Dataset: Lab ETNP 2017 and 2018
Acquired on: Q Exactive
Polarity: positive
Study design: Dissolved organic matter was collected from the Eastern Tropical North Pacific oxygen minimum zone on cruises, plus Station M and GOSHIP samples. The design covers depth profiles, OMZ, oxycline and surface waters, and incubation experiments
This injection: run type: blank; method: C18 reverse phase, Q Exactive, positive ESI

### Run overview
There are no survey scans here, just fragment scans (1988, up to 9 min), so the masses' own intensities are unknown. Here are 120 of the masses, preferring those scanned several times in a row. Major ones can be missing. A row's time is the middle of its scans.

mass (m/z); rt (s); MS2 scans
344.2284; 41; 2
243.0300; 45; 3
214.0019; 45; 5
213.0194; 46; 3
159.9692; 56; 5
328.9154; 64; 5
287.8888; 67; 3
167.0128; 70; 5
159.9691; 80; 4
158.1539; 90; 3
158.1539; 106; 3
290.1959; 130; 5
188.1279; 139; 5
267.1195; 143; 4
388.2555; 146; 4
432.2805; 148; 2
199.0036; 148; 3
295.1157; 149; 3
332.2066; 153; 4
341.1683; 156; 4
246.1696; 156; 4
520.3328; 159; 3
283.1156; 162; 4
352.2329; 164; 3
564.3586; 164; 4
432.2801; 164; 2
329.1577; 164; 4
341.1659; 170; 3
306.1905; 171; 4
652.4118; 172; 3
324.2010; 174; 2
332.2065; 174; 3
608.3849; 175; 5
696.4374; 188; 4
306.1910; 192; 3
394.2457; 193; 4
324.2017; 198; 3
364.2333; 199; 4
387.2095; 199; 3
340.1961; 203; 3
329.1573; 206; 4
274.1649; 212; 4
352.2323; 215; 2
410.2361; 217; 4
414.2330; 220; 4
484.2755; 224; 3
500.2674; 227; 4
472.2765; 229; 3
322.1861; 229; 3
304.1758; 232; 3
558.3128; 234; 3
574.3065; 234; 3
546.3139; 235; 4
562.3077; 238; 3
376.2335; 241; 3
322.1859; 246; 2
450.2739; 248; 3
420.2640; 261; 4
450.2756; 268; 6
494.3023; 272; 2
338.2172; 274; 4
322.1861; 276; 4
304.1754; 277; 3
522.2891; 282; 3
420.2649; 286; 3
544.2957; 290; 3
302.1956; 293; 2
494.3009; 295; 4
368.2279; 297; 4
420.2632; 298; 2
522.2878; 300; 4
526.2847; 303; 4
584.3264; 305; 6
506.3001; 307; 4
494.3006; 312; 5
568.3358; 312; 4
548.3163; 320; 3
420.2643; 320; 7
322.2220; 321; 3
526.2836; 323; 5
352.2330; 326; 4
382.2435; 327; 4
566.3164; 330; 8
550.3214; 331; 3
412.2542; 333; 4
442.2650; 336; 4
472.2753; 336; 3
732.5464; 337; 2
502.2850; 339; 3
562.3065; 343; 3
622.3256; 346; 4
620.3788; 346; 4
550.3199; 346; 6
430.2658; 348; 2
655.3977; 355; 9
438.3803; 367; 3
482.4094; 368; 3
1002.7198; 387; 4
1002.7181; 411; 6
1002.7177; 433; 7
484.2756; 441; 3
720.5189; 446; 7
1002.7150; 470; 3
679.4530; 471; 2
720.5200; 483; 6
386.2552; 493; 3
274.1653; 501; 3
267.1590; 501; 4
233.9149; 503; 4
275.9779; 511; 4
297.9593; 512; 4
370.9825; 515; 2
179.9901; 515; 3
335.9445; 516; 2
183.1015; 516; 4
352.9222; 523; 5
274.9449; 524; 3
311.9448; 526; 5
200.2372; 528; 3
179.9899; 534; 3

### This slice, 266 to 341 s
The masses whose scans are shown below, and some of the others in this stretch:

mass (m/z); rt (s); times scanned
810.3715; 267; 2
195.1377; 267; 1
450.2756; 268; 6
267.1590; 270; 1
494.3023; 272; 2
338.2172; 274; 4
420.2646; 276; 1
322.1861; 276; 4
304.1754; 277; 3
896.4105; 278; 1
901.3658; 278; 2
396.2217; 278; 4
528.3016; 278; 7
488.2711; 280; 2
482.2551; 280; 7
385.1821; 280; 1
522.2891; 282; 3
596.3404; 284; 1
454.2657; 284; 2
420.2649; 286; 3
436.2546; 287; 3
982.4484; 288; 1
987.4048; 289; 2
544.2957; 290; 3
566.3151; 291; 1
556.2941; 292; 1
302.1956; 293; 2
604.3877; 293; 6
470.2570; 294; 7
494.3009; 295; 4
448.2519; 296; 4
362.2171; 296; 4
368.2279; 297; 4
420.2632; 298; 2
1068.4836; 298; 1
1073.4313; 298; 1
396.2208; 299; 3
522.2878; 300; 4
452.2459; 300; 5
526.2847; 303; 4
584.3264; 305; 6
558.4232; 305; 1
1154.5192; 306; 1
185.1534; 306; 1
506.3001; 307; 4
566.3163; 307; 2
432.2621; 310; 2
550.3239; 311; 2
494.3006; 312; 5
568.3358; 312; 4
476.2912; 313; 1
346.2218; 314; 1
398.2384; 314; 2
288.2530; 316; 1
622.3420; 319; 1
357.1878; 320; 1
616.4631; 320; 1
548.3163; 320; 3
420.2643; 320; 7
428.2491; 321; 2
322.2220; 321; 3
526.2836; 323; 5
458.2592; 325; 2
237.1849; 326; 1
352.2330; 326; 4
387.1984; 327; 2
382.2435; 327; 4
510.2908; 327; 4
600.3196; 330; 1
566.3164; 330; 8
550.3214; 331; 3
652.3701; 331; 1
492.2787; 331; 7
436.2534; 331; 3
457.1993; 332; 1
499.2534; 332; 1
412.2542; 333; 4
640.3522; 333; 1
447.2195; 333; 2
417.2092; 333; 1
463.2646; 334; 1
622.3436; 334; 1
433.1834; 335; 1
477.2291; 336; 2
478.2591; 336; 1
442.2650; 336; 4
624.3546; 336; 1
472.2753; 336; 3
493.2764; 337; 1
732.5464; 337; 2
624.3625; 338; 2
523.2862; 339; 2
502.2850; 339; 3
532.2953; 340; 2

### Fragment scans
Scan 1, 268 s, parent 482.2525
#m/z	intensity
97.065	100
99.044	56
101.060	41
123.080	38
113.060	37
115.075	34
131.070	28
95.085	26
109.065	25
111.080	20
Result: By mass alone: 115.075 C6H11O2+, 113.060 C6H9O2+, 111.080 C7H11O+, 109.065 C7H9O+, 101.060 C5H9O2+, 99.044 C5H7O2+, 97.065 C6H9O+, 95.085 C7H11+. Formula candidates: C21H41NO9P+ 0.21; C28H36NO6+ 0.15.

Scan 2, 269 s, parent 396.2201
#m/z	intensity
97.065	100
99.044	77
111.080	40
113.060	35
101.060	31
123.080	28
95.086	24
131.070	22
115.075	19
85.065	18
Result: Formula candidates: C21H34NO4S+ 0.90. If right, neutral C21H33NO4S, [M+H]+. Under C21H34NO4S+: fragments: 115.075 C6H11O2+, 113.060 C6H9O2+, 111.080 C7H11O+, 101.060 C5H9O2+, 99.044 C5H7O2+, 97.065 C6H9O+, 95.086 C7H11+, 85.065 C5H9O+.

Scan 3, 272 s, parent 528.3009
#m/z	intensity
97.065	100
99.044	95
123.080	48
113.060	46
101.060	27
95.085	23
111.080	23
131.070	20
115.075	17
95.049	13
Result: Formula candidates: C23H46NO12+ 0.82. If right, neutral C23H42O12, [M+NH4]+. Under C23H46NO12+: assigned ions: 115.075 C6H11O2+, 113.060 C6H9O2+, 111.080 C7H11O+, 101.060 C5H9O2+, 99.044 C5H7O2+, 97.065 C6H9O+, 95.085 C7H11+, 95.049 C6H7O+.

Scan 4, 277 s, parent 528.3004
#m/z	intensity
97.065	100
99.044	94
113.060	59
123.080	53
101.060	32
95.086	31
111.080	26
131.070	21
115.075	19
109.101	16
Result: Formula candidates: C23H46NO12+ 0.50. If right, neutral C23H42O12, [M+NH4]+. Under C23H46NO12+: assigned ions: 115.075 C6H11O2+, 113.060 C6H9O2+, 111.080 C7H11O+, 109.101 C8H13+, 101.060 C5H9O2+, 99.044 C5H7O2+, 97.065 C6H9O+, 95.086 C7H11+.

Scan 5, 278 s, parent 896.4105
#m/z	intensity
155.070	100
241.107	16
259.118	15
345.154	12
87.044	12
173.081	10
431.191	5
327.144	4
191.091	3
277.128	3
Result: Tentatively CC(O)CC(=O)OC(C)CC(=O)OC(C)CC(=O)OC(C)CC(=O)OC(C)CC(=O)OC(C)CC(=O)OC(C)CC(=O)OC(C)CC(=O)OC(C)CC(=O)OC(C)CC(=O)O or a related isomer (C40H62O21, [M+NH4]+). Likely class: Carboxylic acids and derivatives.
Peak formulas, by exact mass: 431.191 = C20H31O10+; 345.154 = C16H25O8+; 327.144 = C16H23O7+; 259.118 = C12H19O6+; 241.107 = C12H17O5+; 173.081 = C8H13O4+; 155.070 = C8H11O3+; 87.044 = C4H7O2+
Structure candidates for C40H62O21 [M+NH4]+, most likely first: CC(O)CC(=O)OC(C)CC(=O)OC(C)CC(=O)OC(C)CC(=O)OC(C)CC(=O)OC(C)CC(=O)OC(C)CC(=O)OC(C)CC(=O)OC(C)CC(=O)OC(C)CC(=O)O 0.41; something else 0.59

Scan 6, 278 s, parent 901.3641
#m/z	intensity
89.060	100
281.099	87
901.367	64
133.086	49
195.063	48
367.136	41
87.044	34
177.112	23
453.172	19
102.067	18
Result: Appears at about the same time as scan 5, and together they fit one molecule, C40H62O21, as [M+NH4]+ there and [M+Na]+ here. Tentatively CC(O)CC(=O)OC(C)CC(=O)OC(C)CC(=O)OC(C)CC(=O)OC(C)CC(=O)OC(C)CC(=O)OC(C)CC(=O)OC(C)CC(=O)OC(C)CC(=O)OC(C)CC(=O)O (C40H62O21, [M+Na]+). Another ion of the same compound would help confirm this.
Peak formulas, by exact mass: 901.367 = precursor; 453.172 = C20H30NaO10+; 367.136 = C16H24NaO8+; 281.099 = C12H18NaO6+; 195.063 = C8H12NaO4+; 177.112 = C8H17O4+; 133.086 = C6H13O3+; 89.060 = C4H9O2+; 87.044 = C4H7O2+

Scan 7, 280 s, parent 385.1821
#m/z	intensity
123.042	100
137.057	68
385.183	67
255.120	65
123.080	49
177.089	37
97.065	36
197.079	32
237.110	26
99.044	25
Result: Likely formula C17H30O8 ([M+Na]+, ion C17H30NaO8+). Another ion of the same compound would help confirm this.
Peak formulas, by exact mass: 385.183 = precursor; 255.120 = C11H20NaO5+; 237.110 = C11H18NaO4+; 197.079 = C8H14NaO4+; 177.089 = C9H14NaO2+; 137.057 = C6H10NaO2+; 123.042 = C5H8NaO2+; 99.044 = C5H7O2+; 97.065 = C6H9O+

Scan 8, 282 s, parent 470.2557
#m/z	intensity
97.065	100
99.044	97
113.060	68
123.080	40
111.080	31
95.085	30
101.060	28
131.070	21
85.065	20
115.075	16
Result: By mass alone: 115.075 C6H11O2+, 113.060 C6H9O2+, 111.080 C7H11O+, 101.060 C5H9O2+, 99.044 C5H7O2+, 97.065 C6H9O+, 95.085 C7H11+, 85.065 C5H9O+. Formula candidates: C27H36NO6+ 0.17.

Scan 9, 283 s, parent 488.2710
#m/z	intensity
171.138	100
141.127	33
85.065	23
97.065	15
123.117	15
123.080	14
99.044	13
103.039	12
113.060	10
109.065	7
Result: Formula candidates: C20H42NO12+ 0.56. If right, neutral C20H38O12, [M+NH4]+. Under C20H42NO12+: assigned product ions: 171.138 C10H19O2+, 141.127 C9H17O+, 113.060 C6H9O2+, 109.065 C7H9O+, 103.039 C4H7O3+, 99.044 C5H7O2+, 97.065 C6H9O+, 85.065 C5H9O+.

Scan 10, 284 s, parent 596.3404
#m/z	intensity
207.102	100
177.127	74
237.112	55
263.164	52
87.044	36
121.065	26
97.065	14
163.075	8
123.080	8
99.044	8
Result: Likely formula C31H46O10 ([M+NH4]+, ion C31H50NO10+).
Peak formulas, by exact mass: 263.164 = C16H23O3+; 237.112 = C13H17O4+; 207.102 = C12H15O3+; 177.127 = C12H17O+; 163.075 = C10H11O2+; 121.065 = C8H9O+; 99.044 = C5H7O2+; 97.065 = C6H9O+; 87.044 = C4H7O2+

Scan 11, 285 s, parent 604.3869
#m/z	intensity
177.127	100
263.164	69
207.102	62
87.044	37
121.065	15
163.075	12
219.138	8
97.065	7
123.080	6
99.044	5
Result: [M+NH4]+ of C34H50O8, probably Cc1cc(CCC(=O)OCCOCCOCCOC(=O)CCc2cc(C)c(O)c(C(C)(C)C)c2)cc(C(C)(C)C)c1O. Likely class: Benzene and substituted derivatives.
Peak formulas, by exact mass: 263.164 = C16H23O3+; 219.138 = C14H19O2+; 207.102 = C12H15O3+; 177.127 = C12H17O+; 163.075 = C10H11O2+; 121.065 = C8H9O+; 99.044 = C5H7O2+; 97.065 = C6H9O+; 87.044 = C4H7O2+
Structure candidates for C34H50O8 [M+NH4]+, most likely first: Cc1cc(CCC(=O)OCCOCCOCCOC(=O)CCc2cc(C)c(O)c(C(C)(C)C)c2)cc(C(C)(C)C)c1O 0.70; something else 0.30

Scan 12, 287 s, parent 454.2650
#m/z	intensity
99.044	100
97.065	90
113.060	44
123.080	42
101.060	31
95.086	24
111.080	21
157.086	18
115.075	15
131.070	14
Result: Best ion formula, uncertain: C20H40NO10+.
Peak formulas, by exact mass: 157.086 = C8H13O3+; 115.075 = C6H11O2+; 113.060 = C6H9O2+; 111.080 = C7H11O+; 101.060 = C5H9O2+; 99.044 = C5H7O2+; 97.065 = C6H9O+; 95.086 = C7H11+

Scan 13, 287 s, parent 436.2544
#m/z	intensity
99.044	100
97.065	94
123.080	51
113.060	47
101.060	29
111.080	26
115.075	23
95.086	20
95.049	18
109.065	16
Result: Likely formula C20H34O9 ([M+NH4]+, ion C20H38NO9+).
Peak formulas, by exact mass: 115.075 = C6H11O2+; 113.060 = C6H9O2+; 111.080 = C7H11O+; 109.065 = C7H9O+; 101.060 = C5H9O2+; 99.044 = C5H7O2+; 97.065 = C6H9O+; 95.086 = C7H11+; 95.049 = C6H7O+

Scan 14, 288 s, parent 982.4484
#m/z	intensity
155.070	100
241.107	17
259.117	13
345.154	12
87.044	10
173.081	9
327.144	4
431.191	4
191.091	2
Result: Likely formula C44H68O23 ([M+NH4]+, ion C44H72NO23+).
Peak formulas, by exact mass: 431.191 = C20H31O10+; 345.154 = C16H25O8+; 327.144 = C16H23O7+; 259.117 = C12H19O6+; 241.107 = C12H17O5+; 173.081 = C8H13O4+; 155.070 = C8H11O3+; 87.044 = C4H7O2+
Structure candidates for C44H68O23 [M+NH4]+, most likely first: CC(O)CC(=O)OC(C)CC(=O)OC(C)CC(=O)OC(C)CC(=O)OC(C)CC(=O)OC(C)CC(=O)OC(C)CC(=O)OC(C)CC(=O)OC(C)CC(=O)OC(C)CC(=O)OC(C)CC(=O)O (in silico) 0.20; something else 0.80

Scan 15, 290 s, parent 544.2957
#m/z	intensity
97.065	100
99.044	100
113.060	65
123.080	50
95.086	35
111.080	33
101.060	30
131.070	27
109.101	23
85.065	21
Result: Formula candidates: C23H46NO13+ 0.78. If right, neutral C23H42O13, [M+NH4]+. Under C23H46NO13+: assigned ions: 113.060 C6H9O2+, 111.080 C7H11O+, 109.101 C8H13+, 101.060 C5H9O2+, 99.044 C5H7O2+, 97.065 C6H9O+, 95.086 C7H11+, 85.065 C5H9O+.

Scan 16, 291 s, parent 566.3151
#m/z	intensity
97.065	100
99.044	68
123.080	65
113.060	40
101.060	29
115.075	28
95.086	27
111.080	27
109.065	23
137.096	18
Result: By mass alone: 115.075 C6H11O2+, 113.060 C6H9O2+, 111.080 C7H11O+, 109.065 C7H9O+, 101.060 C5H9O2+, 99.044 C5H7O2+, 97.065 C6H9O+, 95.086 C7H11+. Formula candidates: C26H48NO12+ 0.26; C30H48NO7S+ 0.17.

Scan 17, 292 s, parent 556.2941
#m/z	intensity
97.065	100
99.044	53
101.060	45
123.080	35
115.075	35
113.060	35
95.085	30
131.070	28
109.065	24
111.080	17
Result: Formula candidates: C28H46NO8S+ 0.77. Under C28H46NO8S+: assigned product ions: 115.075 C6H11O2+, 113.060 C6H9O2+, 111.080 C7H11O+, 109.065 C7H9O+, 101.060 C5H9O2+, 99.044 C5H7O2+, 97.065 C6H9O+, 95.085 C7H11+.

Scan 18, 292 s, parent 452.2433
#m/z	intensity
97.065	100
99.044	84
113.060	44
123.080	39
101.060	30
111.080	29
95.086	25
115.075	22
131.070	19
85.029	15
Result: Formula candidates: C27H34NO5+ 0.85; C19H38N3O7S+ 0.12. Under C27H34NO5+: assigned ions: 115.075 C6H11O2+, 113.060 C6H9O2+, 111.080 C7H11O+, 101.060 C5H9O2+, 99.044 C5H7O2+, 97.065 C6H9O+, 95.086 C7H11+, 85.029 C4H5O2+.

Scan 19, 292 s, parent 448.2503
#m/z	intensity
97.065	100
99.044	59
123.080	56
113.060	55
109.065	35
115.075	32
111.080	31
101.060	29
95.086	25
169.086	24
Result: By mass alone: 115.075 C6H11O2+, 113.060 C6H9O2+, 111.080 C7H11O+, 109.065 C7H9O+, 101.060 C5H9O2+, 99.044 C5H7O2+, 97.065 C6H9O+, 95.086 C7H11+. Formula candidates: C25H38NO4S+ 0.10.

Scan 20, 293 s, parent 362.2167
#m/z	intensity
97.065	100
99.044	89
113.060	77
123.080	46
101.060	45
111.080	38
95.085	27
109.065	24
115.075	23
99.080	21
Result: Likely formula C17H28O7 ([M+NH4]+, ion C17H32NO7+).
Peak formulas, by exact mass: 115.075 = C6H11O2+; 113.060 = C6H9O2+; 111.080 = C7H11O+; 109.065 = C7H9O+; 101.060 = C5H9O2+; 99.080 = C6H11O+; 99.044 = C5H7O2+; 97.065 = C6H9O+; 95.085 = C7H11+

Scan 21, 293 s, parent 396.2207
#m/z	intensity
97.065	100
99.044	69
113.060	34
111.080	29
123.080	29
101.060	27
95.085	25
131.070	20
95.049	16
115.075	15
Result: Formula candidates: C21H34NO4S+ 0.88. If right, neutral C21H33NO4S, [M+H]+. Under C21H34NO4S+: fragment formulas: 115.075 C6H11O2+, 113.060 C6H9O2+, 111.080 C7H11O+, 101.060 C5H9O2+, 99.044 C5H7O2+, 97.065 C6H9O+, 95.085 C7H11+, 95.049 C6H7O+.

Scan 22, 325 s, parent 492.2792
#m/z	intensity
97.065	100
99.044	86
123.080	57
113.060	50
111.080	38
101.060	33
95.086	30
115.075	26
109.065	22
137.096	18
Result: By mass alone: 115.075 C6H11O2+, 113.060 C6H9O2+, 111.080 C7H11O+, 109.065 C7H9O+, 101.060 C5H9O2+, 99.044 C5H7O2+, 97.065 C6H9O+, 95.086 C7H11+. Formula candidates: C23H42NO10+ 0.31; C27H42NO5S+ 0.16. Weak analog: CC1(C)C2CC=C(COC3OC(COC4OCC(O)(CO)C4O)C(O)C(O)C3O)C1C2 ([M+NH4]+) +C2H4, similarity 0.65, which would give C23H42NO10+.

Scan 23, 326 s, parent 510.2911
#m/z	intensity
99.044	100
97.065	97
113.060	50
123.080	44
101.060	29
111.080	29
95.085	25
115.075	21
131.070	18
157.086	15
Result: Best ion formula, uncertain: C23H44NO11+. Another ion of the same compound would help confirm this.
Peak formulas, by exact mass: 157.086 = C8H13O3+; 115.075 = C6H11O2+; 113.060 = C6H9O2+; 111.080 = C7H11O+; 101.060 = C5H9O2+; 99.044 = C5H7O2+; 97.065 = C6H9O+; 95.085 = C7H11+

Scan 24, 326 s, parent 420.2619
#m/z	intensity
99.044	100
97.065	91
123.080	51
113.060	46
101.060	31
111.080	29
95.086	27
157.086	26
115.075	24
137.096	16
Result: By mass alone: 157.086 C8H13O3+, 115.075 C6H11O2+, 113.060 C6H9O2+, 111.080 C7H11O+, 101.060 C5H9O2+, 99.044 C5H7O2+, 97.065 C6H9O+, 95.086 C7H11+.

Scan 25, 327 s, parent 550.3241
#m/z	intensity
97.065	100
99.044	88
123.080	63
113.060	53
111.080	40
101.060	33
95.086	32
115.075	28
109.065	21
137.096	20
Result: By mass alone: 115.075 C6H11O2+, 113.060 C6H9O2+, 111.080 C7H11O+, 109.065 C7H9O+, 101.060 C5H9O2+, 99.044 C5H7O2+, 97.065 C6H9O+, 95.086 C7H11+. Formula candidates: C26H48NO11+ 0.20.

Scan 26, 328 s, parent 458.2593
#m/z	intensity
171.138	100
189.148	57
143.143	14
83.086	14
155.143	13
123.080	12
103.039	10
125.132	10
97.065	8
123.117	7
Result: Formula candidates: C19H40NO11+ 0.86. If right, neutral C19H36O11, [M+NH4]+. Under C19H40NO11+: peaks explained: 189.148 C10H21O3+, 171.138 C10H19O2+, 155.143 C10H19O+, 143.143 C9H19O+, 125.132 C9H17+, 103.039 C4H7O3+, 97.065 C6H9O+, 83.086 C6H11+.

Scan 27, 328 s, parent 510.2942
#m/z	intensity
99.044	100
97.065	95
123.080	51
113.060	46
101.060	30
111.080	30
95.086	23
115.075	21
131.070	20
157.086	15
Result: By mass alone: 157.086 C8H13O3+, 115.075 C6H11O2+, 113.060 C6H9O2+, 111.080 C7H11O+, 101.060 C5H9O2+, 99.044 C5H7O2+, 97.065 C6H9O+, 95.086 C7H11+.

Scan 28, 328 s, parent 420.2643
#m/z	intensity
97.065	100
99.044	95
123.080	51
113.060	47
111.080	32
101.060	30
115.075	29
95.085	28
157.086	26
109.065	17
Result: By mass alone: 157.086 C8H13O3+, 115.075 C6H11O2+, 113.060 C6H9O2+, 111.080 C7H11O+, 109.065 C7H9O+, 101.060 C5H9O2+, 99.044 C5H7O2+, 97.065 C6H9O+, 95.085 C7H11+.

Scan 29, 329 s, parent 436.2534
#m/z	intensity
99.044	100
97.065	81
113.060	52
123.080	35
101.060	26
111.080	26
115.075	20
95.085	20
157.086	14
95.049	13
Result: Likely formula C20H34O9 ([M+NH4]+, ion C20H38NO9+).
Peak formulas, by exact mass: 157.086 = C8H13O3+; 115.075 = C6H11O2+; 113.060 = C6H9O2+; 111.080 = C7H11O+; 101.060 = C5H9O2+; 99.044 = C5H7O2+; 97.065 = C6H9O+; 95.085 = C7H11+; 95.049 = C6H7O+

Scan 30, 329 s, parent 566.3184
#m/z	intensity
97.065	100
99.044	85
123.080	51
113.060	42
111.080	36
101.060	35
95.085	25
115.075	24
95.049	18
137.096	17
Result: Formula candidates: C26H48NO12+ 0.57. If right, neutral C26H44O12, [M+NH4]+. Under C26H48NO12+: assigned ions: 115.075 C6H11O2+, 113.060 C6H9O2+, 111.080 C7H11O+, 101.060 C5H9O2+, 99.044 C5H7O2+, 97.065 C6H9O+, 95.085 C7H11+, 95.049 C6H7O+. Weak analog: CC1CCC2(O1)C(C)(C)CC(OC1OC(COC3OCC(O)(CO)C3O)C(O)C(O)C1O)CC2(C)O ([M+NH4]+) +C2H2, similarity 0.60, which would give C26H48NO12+.

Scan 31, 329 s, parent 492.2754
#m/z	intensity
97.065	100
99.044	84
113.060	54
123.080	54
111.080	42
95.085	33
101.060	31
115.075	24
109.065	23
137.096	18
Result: By mass alone: 115.075 C6H11O2+, 113.060 C6H9O2+, 111.080 C7H11O+, 109.065 C7H9O+, 101.060 C5H9O2+, 99.044 C5H7O2+, 97.065 C6H9O+, 95.085 C7H11+. Formula candidates: C30H38NO5+ 0.46.

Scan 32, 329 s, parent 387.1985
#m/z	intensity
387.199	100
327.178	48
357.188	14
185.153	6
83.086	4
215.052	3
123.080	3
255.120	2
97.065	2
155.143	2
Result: Best ion formula, uncertain: C17H32NaO8+.
Peak formulas, by exact mass: 387.199 = precursor; 357.188 = C16H30NaO7+ loss of CH2O; 327.178 = C15H28NaO6+ loss of C2H4O2; 255.120 = C11H20NaO5+; 215.052 = C7H12NaO6+; 185.153 = C11H21O2+; 155.143 = C10H19O+; 97.065 = C6H9O+; 83.086 = C6H11+

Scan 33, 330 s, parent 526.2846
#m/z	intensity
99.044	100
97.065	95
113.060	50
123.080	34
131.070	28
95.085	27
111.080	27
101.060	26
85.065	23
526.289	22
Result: By mass alone: 113.060 C6H9O2+, 111.080 C7H11O+, 101.060 C5H9O2+, 99.044 C5H7O2+, 97.065 C6H9O+, 95.085 C7H11+, 85.065 C5H9O+. Formula candidates: C27H44NO7S+ 0.36.

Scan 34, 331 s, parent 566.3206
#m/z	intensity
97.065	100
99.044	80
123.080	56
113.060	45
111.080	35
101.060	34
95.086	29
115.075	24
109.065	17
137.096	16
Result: Best ion formula, uncertain: C28H50NNaO7P+. This spectrum alone may not be enough to confirm it.
Peak formulas, by exact mass: 115.075 = C6H11O2+; 113.060 = C6H9O2+; 111.080 = C7H11O+; 109.065 = C7H9O+; 101.060 = C5H9O2+; 99.044 = C5H7O2+; 97.065 = C6H9O+; 95.086 = C7H11+

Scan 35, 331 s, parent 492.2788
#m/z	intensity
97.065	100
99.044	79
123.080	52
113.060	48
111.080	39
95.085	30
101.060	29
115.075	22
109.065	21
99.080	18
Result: By mass alone: 115.075 C6H11O2+, 113.060 C6H9O2+, 111.080 C7H11O+, 109.065 C7H9O+, 101.060 C5H9O2+, 99.080 C6H11O+, 99.044 C5H7O2+, 97.065 C6H9O+, 95.085 C7H11+. Formula candidates: C27H42NO5S+ 0.44. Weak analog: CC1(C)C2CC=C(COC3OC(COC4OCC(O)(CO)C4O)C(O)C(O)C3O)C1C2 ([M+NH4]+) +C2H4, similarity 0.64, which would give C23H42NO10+.

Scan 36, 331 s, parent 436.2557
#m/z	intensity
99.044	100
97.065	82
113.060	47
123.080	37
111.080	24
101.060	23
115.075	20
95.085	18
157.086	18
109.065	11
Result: Likely formula C20H34O9 ([M+NH4]+, ion C20H38NO9+).
Peak formulas, by exact mass: 157.086 = C8H13O3+; 115.075 = C6H11O2+; 113.060 = C6H9O2+; 111.080 = C7H11O+; 109.065 = C7H9O+; 101.060 = C5H9O2+; 99.044 = C5H7O2+; 97.065 = C6H9O+; 95.085 = C7H11+

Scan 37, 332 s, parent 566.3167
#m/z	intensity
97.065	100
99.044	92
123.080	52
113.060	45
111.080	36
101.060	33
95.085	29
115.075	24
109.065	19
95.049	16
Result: Formula candidates: C26H48NO12+ 0.86. If right, neutral C26H44O12, [M+NH4]+. Under C26H48NO12+: assigned product ions: 115.075 C6H11O2+, 113.060 C6H9O2+, 111.080 C7H11O+, 109.065 C7H9O+, 101.060 C5H9O2+, 99.044 C5H7O2+, 97.065 C6H9O+, 95.085 C7H11+, 95.049 C6H7O+.

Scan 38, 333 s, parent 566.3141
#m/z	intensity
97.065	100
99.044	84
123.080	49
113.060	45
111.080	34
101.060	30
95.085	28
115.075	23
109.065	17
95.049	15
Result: Formula candidates: C30H48NO7S+ 0.77. If right, neutral C30H47NO7S, [M+H]+. Under C30H48NO7S+: assigned ions: 115.075 C6H11O2+, 113.060 C6H9O2+, 111.080 C7H11O+, 109.065 C7H9O+, 101.060 C5H9O2+, 99.044 C5H7O2+, 97.065 C6H9O+, 95.085 C7H11+, 95.049 C6H7O+.

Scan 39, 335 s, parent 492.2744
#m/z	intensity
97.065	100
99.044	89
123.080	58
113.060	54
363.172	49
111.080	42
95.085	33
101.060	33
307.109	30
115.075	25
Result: By mass alone: 115.075 C6H11O2+, 113.060 C6H9O2+, 111.080 C7H11O+, 101.060 C5H9O2+, 99.044 C5H7O2+, 97.065 C6H9O+, 95.085 C7H11+. Formula candidates: C22H42N3O7S+ 0.26.

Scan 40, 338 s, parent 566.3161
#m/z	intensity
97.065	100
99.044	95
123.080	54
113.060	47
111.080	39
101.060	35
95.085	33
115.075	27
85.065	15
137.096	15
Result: Formula candidates: C26H48NO12+ 0.53. If right, neutral C26H44O12, [M+NH4]+. Under C26H48NO12+: fragment formulas: 115.075 C6H11O2+, 113.060 C6H9O2+, 111.080 C7H11O+, 101.060 C5H9O2+, 99.044 C5H7O2+, 97.065 C6H9O+, 95.085 C7H11+, 85.065 C5H9O+.

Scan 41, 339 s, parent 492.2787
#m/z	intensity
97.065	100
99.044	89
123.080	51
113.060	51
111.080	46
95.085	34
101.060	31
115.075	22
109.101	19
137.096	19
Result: By mass alone: 115.075 C6H11O2+, 113.060 C6H9O2+, 111.080 C7H11O+, 109.101 C8H13+, 101.060 C5H9O2+, 99.044 C5H7O2+, 97.065 C6H9O+, 95.085 C7H11+. Formula candidates: C27H42NO5S+ 0.45. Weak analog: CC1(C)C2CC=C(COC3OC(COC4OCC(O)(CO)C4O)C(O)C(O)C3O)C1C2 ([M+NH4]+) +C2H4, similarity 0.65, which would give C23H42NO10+.

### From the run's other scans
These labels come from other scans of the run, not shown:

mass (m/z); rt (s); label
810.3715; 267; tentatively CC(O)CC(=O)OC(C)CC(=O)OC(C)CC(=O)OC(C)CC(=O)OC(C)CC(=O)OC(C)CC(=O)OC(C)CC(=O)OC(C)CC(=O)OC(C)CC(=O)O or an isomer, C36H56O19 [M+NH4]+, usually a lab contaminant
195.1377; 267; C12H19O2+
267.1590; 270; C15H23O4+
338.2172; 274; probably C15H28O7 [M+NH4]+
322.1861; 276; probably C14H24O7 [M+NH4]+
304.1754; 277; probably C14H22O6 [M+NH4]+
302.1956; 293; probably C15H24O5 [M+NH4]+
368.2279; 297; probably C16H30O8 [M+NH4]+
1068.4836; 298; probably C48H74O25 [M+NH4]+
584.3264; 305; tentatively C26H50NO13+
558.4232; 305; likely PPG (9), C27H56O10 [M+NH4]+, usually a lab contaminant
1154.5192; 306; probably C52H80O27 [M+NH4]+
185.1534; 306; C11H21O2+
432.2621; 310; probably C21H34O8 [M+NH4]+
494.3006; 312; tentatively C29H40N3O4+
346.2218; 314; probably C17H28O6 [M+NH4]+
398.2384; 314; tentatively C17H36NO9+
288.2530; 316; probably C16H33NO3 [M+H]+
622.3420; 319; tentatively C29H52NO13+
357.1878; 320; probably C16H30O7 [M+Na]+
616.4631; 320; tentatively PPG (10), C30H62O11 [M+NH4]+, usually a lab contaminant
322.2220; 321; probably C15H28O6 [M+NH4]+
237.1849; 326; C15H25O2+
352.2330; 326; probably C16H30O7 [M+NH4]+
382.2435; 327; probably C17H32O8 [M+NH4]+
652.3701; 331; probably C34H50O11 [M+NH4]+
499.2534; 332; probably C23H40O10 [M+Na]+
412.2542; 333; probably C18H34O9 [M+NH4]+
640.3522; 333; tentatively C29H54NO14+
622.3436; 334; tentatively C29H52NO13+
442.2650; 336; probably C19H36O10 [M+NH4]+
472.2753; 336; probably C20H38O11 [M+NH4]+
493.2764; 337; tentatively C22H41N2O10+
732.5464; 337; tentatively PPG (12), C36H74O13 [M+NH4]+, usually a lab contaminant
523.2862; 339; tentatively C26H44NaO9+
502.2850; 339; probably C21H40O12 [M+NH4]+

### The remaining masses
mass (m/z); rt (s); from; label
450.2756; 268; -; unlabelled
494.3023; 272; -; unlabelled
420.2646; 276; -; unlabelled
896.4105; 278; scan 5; tentatively CC(O)CC(=O)OC(C)CC(=O)OC(C)CC(=O)OC(C)CC(=O)OC(C)CC(=O)OC(C)CC(=O)OC(C)CC(=O)OC(C)CC(=O)OC(C)CC(=O)OC(C)CC(=O)O or an isomer, C40H62O21 [M+NH4]+
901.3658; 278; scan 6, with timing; probably [M+Na]+ of the molecule that gives 896.4105 (C40H62O21)
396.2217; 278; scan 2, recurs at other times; unlabelled (perhaps background, or a peak's tail)
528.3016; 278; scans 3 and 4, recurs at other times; unlabelled (perhaps background, or a peak's tail)
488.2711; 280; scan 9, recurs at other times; unlabelled (perhaps background, or a peak's tail)
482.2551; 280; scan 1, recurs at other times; unlabelled (perhaps background, or a peak's tail)
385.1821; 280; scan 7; probably C17H30O8 [M+Na]+
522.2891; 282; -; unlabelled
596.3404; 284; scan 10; probably C31H46O10 [M+NH4]+
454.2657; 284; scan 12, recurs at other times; tentatively C20H40NO10+ (perhaps background, or a peak's tail)
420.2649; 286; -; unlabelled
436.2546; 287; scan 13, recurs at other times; probably C20H34O9 [M+NH4]+ (perhaps background, or a peak's tail)
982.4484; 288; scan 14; probably C44H68O23 [M+NH4]+
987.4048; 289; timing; probably [M+Na]+ of the molecule that gives 982.4484 (C44H68O23)
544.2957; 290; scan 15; unlabelled
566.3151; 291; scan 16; unlabelled
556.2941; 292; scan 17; unlabelled
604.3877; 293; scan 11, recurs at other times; likely Cc1cc(CCC(=O)OCCOCCOCCOC(=O)CCc2cc(C)c(O)c(C(C)(C)C)c2)cc(C(C)(C)C)c1O, C34H50O8 [M+NH4]+, usually a lab contaminant (perhaps background, or a peak's tail)
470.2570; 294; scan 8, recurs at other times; unlabelled (perhaps background, or a peak's tail)
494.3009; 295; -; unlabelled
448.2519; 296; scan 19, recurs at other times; unlabelled (perhaps background, or a peak's tail)
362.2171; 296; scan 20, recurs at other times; probably C17H28O7 [M+NH4]+ (perhaps background, or a peak's tail)
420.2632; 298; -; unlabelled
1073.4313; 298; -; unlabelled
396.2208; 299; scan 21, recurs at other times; unlabelled (perhaps background, or a peak's tail)
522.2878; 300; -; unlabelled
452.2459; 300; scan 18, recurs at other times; unlabelled (perhaps background, or a peak's tail)
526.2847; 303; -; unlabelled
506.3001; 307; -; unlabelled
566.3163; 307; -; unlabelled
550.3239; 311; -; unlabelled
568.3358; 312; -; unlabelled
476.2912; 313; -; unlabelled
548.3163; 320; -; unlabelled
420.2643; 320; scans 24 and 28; unlabelled
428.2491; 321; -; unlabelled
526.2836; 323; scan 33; unlabelled
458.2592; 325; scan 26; unlabelled
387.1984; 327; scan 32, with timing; probably [M+Na]+ of the molecule that gives 382.2435 (C17H32O8)
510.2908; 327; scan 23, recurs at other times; tentatively C23H44NO11+ (perhaps background, or a peak's tail)
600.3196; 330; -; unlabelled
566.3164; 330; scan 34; tentatively C28H50NNaO7P+
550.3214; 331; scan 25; unlabelled
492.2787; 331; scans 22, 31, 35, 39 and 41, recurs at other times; unlabelled (perhaps background, or a peak's tail)
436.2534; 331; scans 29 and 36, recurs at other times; probably C20H34O9 [M+NH4]+ (perhaps background, or a peak's tail)
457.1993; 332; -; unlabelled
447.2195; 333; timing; probably [M+Na]+ of the molecule that gives 442.2650 (C19H36O10)
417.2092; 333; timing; probably [M+Na]+ of the molecule that gives 412.2542 (C18H34O9)
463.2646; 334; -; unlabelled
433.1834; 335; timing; probably [M+K]+ of the molecule that gives 412.2542 (C18H34O9)
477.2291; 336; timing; probably [M+Na]+ of the molecule that gives 472.2753 (C20H38O11)
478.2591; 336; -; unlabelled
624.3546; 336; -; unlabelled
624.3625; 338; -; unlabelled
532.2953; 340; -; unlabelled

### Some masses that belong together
- At 278 s, 2 masses probably come from one molecule, tentatively CC(O)CC(=O)OC(C)CC(=O)OC(C)CC(=O)OC(C)CC(=O)OC(C)CC(=O)OC(C)CC(=O)OC(C)CC(=O)OC(C)CC(=O)OC(C)CC(=O)OC(C)CC(=O)O or an isomer (C40H62O21): 896.4105 [M+NH4]+ and 901.3658 [M+Na]+.
- At 288 s, 2 masses probably come from one molecule, C44H68O23: 982.4484 [M+NH4]+ and 987.4048 [M+Na]+.
- At 327 s, 2 masses probably come from one molecule, C17H32O8: 382.2435 [M+NH4]+ and 387.1984 [M+Na]+.
- At 333 s, 3 masses probably come from one molecule, C18H34O9: 412.2542 [M+NH4]+, 417.2092 [M+Na]+ and 433.1834 [M+K]+.
- At 336 s, 2 masses probably come from one molecule, C19H36O10: 442.2650 [M+NH4]+ and 447.2195 [M+Na]+.
- At 336 s, 2 masses probably come from one molecule, C20H38O11: 472.2753 [M+NH4]+ and 477.2291 [M+Na]+.